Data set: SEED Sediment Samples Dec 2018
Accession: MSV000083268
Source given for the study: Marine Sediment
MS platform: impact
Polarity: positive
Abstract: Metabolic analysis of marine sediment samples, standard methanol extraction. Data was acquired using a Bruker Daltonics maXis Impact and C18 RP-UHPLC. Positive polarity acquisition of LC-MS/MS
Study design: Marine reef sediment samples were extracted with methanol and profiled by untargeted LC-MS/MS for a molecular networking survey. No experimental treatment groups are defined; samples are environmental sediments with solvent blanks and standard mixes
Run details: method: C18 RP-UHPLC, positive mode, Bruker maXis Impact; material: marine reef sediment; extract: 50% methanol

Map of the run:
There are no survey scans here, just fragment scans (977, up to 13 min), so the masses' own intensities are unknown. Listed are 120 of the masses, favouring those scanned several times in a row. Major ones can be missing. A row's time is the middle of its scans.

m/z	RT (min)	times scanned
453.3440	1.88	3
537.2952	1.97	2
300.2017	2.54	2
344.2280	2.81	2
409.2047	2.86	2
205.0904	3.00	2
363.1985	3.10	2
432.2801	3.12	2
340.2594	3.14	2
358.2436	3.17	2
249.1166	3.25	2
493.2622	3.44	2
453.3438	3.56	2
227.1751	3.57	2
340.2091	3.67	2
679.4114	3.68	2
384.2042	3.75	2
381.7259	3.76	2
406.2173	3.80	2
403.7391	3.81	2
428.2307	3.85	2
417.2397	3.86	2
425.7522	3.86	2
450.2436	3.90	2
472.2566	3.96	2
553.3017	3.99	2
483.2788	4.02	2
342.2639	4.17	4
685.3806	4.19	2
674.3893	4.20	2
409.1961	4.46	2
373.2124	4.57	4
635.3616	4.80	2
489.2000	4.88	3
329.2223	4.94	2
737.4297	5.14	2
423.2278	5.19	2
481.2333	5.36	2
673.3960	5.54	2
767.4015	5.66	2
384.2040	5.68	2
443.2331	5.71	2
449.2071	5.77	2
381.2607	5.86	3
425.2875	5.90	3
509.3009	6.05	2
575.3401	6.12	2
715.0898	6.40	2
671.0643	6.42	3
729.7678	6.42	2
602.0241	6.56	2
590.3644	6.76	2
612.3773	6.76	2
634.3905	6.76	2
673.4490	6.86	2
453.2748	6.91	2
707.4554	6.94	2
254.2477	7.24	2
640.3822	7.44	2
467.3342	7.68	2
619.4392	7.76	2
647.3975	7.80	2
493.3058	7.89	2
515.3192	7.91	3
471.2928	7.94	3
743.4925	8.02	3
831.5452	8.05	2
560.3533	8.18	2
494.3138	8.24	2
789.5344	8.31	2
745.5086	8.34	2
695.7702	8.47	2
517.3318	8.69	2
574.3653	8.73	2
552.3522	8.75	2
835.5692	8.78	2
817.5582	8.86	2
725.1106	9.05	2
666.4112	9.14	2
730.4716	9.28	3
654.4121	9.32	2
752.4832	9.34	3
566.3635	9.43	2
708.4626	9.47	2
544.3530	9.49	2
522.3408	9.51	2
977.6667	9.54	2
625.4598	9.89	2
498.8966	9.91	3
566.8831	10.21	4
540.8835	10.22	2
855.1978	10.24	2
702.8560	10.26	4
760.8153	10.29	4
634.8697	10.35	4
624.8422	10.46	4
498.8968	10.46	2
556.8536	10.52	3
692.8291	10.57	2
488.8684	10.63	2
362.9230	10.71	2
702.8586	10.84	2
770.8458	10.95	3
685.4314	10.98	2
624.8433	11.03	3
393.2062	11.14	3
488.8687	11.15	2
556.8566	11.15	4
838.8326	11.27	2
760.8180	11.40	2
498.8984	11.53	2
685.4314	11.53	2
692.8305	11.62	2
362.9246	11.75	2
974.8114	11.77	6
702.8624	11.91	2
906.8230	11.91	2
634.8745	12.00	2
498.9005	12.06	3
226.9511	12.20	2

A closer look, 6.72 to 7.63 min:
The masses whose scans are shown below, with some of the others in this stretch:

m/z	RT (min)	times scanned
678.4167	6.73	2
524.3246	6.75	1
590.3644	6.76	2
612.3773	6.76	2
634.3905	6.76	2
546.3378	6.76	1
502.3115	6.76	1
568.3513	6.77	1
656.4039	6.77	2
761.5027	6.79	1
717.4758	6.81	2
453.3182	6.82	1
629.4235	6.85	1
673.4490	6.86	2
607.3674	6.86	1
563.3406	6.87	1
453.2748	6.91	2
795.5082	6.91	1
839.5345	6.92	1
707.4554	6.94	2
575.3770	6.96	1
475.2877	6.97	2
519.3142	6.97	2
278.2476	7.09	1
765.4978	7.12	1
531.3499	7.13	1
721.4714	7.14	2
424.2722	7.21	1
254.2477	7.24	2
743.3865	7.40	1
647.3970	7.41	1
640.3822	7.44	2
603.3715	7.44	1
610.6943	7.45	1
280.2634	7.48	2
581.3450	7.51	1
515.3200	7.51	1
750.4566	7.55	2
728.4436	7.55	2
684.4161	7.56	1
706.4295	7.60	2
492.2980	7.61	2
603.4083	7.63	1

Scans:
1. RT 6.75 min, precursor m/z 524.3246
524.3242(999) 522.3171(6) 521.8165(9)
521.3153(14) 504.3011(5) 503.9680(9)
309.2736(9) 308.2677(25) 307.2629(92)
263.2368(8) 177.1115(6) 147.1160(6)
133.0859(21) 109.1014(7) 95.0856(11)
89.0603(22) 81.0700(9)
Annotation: Small ions: 133.0859 C6H13O3+, 109.1014 C8H13+, 95.0856 C7H11+, 81.0700 C6H9+. No formula scored well. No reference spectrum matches.

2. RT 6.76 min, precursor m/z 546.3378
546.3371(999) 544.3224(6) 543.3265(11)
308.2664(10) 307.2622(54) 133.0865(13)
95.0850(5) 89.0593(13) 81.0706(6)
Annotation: Small ions: 95.0850 C7H11+, 89.0593 C4H9O2+. No formula scored well. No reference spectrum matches.

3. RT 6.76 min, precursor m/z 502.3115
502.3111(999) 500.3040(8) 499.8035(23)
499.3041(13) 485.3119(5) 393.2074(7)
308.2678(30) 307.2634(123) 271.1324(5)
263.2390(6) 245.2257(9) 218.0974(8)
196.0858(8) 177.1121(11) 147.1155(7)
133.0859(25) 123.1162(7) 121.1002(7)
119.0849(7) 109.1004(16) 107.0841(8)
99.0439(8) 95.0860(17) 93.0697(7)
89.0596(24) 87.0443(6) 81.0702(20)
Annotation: Small ions: 133.0859 C6H13O3+, 123.1162 C9H15+, 119.0849 C9H11+, 99.0439 C5H7O2+, 95.0860 C7H11+, 93.0697 C7H9+, 89.0596 C4H9O2+, 81.0702 C6H9+. No formula scored well. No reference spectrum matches.

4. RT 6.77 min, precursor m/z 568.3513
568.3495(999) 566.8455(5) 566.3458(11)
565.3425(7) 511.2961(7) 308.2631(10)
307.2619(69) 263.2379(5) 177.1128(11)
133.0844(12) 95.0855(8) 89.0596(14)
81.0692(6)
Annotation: Small ions: 95.0855 C7H11+, 89.0596 C4H9O2+, 81.0692 C6H9+. No formula scored well. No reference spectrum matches.

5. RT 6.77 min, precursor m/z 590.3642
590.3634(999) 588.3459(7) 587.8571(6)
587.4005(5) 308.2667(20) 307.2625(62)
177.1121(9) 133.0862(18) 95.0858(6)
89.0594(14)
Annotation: Small ions: 133.0862 C6H13O3+, 95.0858 C7H11+, 89.0594 C4H9O2+. No formula scored well. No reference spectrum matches.

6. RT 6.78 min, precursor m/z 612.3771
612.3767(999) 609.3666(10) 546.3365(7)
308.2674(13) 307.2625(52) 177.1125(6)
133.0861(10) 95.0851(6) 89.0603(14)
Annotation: Small ions: 133.0861 C6H13O3+, 95.0851 C7H11+. No formula scored well. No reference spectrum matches.

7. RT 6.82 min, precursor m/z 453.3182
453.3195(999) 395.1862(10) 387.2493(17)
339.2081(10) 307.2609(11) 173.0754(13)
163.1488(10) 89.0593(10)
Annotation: C24H46NaO6+; most likely C24H46O6 as [M+Na]+. No structure assigned.
Annotated peaks:
  163.1488 C12H19+
  307.2609 C18H36NaO2+ (loss of C6H10O4)
  453.3195 C24H46NaO6+ (precursor)
Candidates for C24H46O6 [M+Na]+, with the chance of each:
  Sorbitan stearate, CCCCCCCCCCCCCCCCCC(=O)OCC(O)C1OCC(O)C1O (37%)
  bis(7-hydroxyheptyl) decanedioate, O=C(CCCCCCCCC(=O)OCCCCCCCO)OCCCCCCCO (3%)
  something else (60%)

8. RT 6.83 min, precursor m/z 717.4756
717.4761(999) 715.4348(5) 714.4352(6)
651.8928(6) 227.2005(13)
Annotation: Ion formula probably C44H66N2O4P+. This scan alone may not settle the call.

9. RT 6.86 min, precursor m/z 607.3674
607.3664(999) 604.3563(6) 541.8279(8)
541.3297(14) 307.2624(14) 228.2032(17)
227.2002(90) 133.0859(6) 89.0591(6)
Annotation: Small ions: 133.0859 C6H13O3+, 89.0591 C4H9O2+. No formula scored well. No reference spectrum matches.

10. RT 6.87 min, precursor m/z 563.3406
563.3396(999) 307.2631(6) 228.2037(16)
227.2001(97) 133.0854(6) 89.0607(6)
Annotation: Small ions: 133.0854 C6H13O3+. Tentative formulas, best first: C26H52NaO11+, score 0.15. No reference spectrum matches.

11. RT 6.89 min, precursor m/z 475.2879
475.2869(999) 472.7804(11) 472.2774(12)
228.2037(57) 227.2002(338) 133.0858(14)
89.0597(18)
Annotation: Small ions: 89.0597 C4H9O2+. Tentative formulas, best first: C28H43O4S+, score 0.46. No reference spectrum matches.

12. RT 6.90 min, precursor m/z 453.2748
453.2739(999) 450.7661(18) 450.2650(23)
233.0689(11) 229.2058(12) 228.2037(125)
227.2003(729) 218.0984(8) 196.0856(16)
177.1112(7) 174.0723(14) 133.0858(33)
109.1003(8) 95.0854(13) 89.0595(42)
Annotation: Tentatively Repaglinide, CCOc1cc(CC(=O)NC(CC(C)C)c2ccccc2N2CCCCC2)ccc1C(=O)O (C27H36N2O4, [M+H]+). This scan alone may not settle the call.
Annotated peaks:
  227.2003 C14H27O2+
Candidates for C27H36N2O4 [M+H]+, with the chance of each:
  Repaglinide, CCOc1cc(CC(=O)NC(CC(C)C)c2ccccc2N2CCCCC2)ccc1C(=O)O (56%)
  something else (44%)

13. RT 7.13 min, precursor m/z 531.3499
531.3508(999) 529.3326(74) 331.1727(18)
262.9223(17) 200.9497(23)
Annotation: Ion formula probably C26H52NaO9+. This ion alone may not settle the call.

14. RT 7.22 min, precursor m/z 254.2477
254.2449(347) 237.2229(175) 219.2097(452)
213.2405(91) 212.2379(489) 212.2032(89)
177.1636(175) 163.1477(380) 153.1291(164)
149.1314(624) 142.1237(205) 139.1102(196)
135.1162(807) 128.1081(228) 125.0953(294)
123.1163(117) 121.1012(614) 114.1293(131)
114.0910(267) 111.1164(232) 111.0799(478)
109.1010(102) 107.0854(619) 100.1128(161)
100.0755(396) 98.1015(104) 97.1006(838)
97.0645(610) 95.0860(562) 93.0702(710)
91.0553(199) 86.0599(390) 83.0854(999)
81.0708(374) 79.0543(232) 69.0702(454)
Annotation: C16H32NO+; most likely C16H31NO as [M+H]+. No structure assigned. Class: Fatty Acyls.
Annotated peaks:
  69.0702 C5H9+ (loss of C11H23NO)
  79.0543 C6H7+
  81.0708 C6H9+ (loss of C10H23NO)
  83.0854 C6H11+ (loss of C10H21NO)
  86.0599 C4H8NO+ (loss of C12H24)
  93.0702 C7H9+
  95.0860 C7H11+ (loss of C9H21NO)
  97.0645 C6H9O+ (loss of C10H23N)
  97.1006 C7H13+ (loss of C9H19NO)
  100.0755 C5H10NO+ (loss of C11H22)
  100.1128 C6H14N+ (loss of C10H18O)
  107.0854 C8H11+
  109.1010 C8H13+ (loss of C8H19NO)
  111.0799 C7H11O+ (loss of C9H21N)
  111.1164 C8H15+ (loss of C8H17NO)
  114.0910 C6H12NO+ (loss of C10H20)
  121.1012 C9H13+
  123.1163 C9H15+ (loss of C7H17NO)
  125.0953 C8H13O+ (loss of C8H19N)
  135.1162 C10H15+
  177.1636 C13H21+
  212.2379 C14H30N+ (loss of C2H2O)
  219.2097 C16H27+ (loss of H2O + NH3)
  254.2449 C16H32NO+ (precursor)

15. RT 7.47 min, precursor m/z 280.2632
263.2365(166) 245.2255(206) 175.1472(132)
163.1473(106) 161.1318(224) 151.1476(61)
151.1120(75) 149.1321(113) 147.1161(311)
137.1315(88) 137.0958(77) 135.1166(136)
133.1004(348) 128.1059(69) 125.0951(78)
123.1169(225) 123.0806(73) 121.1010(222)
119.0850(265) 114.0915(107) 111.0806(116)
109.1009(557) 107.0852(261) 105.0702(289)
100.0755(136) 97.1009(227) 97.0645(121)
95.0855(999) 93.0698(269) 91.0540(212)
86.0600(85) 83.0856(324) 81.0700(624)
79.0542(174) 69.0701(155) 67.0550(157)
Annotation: Tentatively the lipid FA 18:2 amide (C18H33NO, [M+H]+).
Annotated peaks:
  67.0550 C5H7+
  69.0701 C5H9+
  79.0542 C6H7+
  81.0700 C6H9+ (loss of C12H25NO)
  83.0856 C6H11+ (loss of C12H23NO)
  86.0600 C4H8NO+ (loss of C14H26)
  91.0540 C7H7+
  93.0698 C7H9+ (loss of C11H25NO)
  95.0855 C7H11+ (loss of C11H23NO)
  97.0645 C6H9O+ (loss of C12H25N)
  97.1009 C7H13+ (loss of C11H21NO)
  100.0755 C5H10NO+ (loss of C13H24)
  105.0702 C8H9+
  107.0852 C8H11+ (loss of C10H23NO)
  109.1009 C8H13+ (loss of C10H21NO)
  111.0806 C7H11O+ (loss of C11H23N)
  114.0915 C6H12NO+ (loss of C12H22)
  119.0850 C9H11+
  121.1010 C9H13+ (loss of C9H21NO)
  123.0806 C8H11O+ (loss of C10H23N)
  123.1169 C9H15+ (loss of C9H19NO)
  125.0951 C8H13O+ (loss of C10H21N)
  128.1059 C7H14NO+ (loss of C11H20)
  133.1004 C10H13+
  135.1166 C10H15+ (loss of C8H19NO)
  137.0958 C9H13O+ (loss of C9H21N)
  137.1315 C10H17+ (loss of C8H17NO)
  147.1161 C11H15+
  149.1321 C11H17+ (loss of C7H17NO)
  151.1120 C10H15O+ (loss of C8H19N)
  151.1476 C11H19+ (loss of C7H15NO)
  163.1473 C12H19+ (loss of C6H15NO)
  245.2255 C18H29+ (loss of H2O + NH3)
  263.2365 C18H31O+ (loss of NH3)

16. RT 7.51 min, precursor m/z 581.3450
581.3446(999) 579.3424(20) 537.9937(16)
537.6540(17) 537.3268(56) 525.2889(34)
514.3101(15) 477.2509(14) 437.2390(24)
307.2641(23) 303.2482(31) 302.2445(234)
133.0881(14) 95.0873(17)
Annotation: Ion formula probably C33H54ClO4S+. This scan alone may not settle the call.

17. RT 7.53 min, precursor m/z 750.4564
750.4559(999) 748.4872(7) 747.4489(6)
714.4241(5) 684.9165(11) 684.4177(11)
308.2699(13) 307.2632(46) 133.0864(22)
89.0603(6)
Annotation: Small ions: 133.0864 C6H13O3+. Tentative formulas, best first: C37H69NO12P+, score 0.25. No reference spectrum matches.

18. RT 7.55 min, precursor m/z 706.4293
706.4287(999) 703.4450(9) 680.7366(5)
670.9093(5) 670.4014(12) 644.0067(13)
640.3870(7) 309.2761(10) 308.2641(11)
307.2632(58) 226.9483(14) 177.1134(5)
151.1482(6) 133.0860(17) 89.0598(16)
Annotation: Small ions: 151.1482 C11H19+, 133.0860 C6H13O3+, 89.0598 C4H9O2+. No formula scored well. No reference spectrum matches.

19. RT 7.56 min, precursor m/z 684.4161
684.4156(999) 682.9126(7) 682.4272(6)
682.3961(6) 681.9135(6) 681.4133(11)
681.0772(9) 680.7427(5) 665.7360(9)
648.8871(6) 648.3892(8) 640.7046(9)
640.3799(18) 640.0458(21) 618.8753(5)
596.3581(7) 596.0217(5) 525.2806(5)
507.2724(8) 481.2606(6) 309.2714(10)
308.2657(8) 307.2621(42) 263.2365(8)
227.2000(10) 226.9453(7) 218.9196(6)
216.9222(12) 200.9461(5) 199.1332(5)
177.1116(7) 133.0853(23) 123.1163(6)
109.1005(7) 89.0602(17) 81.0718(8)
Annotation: Small ions: 123.1163 C9H15+, 109.1005 C8H13+, 89.0602 C4H9O2+. No formula scored well. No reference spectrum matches.

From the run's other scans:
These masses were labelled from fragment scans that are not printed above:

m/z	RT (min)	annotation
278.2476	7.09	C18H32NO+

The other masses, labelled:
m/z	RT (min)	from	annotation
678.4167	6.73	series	likely an ethoxylated polymer, in a series with steps of C2H4O
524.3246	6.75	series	likely an ethoxylated polymer, in a series with steps of C2H4O
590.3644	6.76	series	likely an ethoxylated polymer, in a series with steps of C2H4O
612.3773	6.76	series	likely an ethoxylated polymer, in a series with steps of C2H4O
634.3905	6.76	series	likely an ethoxylated polymer, in a series with steps of C2H4O
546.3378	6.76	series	likely an ethoxylated polymer, in a series with steps of C2H4O
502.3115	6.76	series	likely an ethoxylated polymer, in a series with steps of C2H4O
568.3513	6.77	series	likely an ethoxylated polymer, in a series with steps of C2H4O
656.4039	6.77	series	likely an ethoxylated polymer, in a series with steps of C2H4O
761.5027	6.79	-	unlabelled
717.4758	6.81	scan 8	tentatively C44H66N2O4P+
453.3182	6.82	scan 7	probably C24H46O6 [M+Na]+
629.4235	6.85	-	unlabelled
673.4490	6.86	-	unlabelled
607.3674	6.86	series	likely an ethoxylated polymer, in a series with steps of C2H4O
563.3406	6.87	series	likely an ethoxylated polymer, in a series with steps of C2H4O
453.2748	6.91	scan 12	tentatively Repaglinide, C27H36N2O4 [M+H]+
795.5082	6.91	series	likely an ethoxylated polymer, in a series with steps of C2H4O
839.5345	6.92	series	likely an ethoxylated polymer, in a series with steps of C2H4O
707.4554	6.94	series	likely an ethoxylated polymer, in a series with steps of C2H4O
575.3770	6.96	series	likely an ethoxylated polymer, in a series with steps of C2H4O
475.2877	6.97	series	likely an ethoxylated polymer, in a series with steps of C2H4O
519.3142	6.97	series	likely an ethoxylated polymer, in a series with steps of C2H4O
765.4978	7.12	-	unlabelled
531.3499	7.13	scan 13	tentatively C26H52NaO9+, in a PEG-type series, so probably a contaminant
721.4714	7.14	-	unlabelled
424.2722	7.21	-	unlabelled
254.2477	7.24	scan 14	probably C16H31NO [M+H]+
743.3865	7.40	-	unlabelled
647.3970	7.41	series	likely an ethoxylated polymer, in a series with steps of C2H4O
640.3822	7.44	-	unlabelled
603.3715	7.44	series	likely an ethoxylated polymer, in a series with steps of C2H4O
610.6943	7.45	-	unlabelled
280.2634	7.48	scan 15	tentatively FA 18:2 amide, C18H33NO [M+H]+
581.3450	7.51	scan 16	tentatively C33H54ClO4S+
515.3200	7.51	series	likely an ethoxylated polymer, in a series with steps of C2H4O
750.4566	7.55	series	likely an ethoxylated polymer, in a series with steps of C2H4O
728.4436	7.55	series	likely an ethoxylated polymer, in a series with steps of C2H4O
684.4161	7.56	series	likely an ethoxylated polymer, in a series with steps of C2H4O
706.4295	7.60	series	likely an ethoxylated polymer, in a series with steps of C2H4O
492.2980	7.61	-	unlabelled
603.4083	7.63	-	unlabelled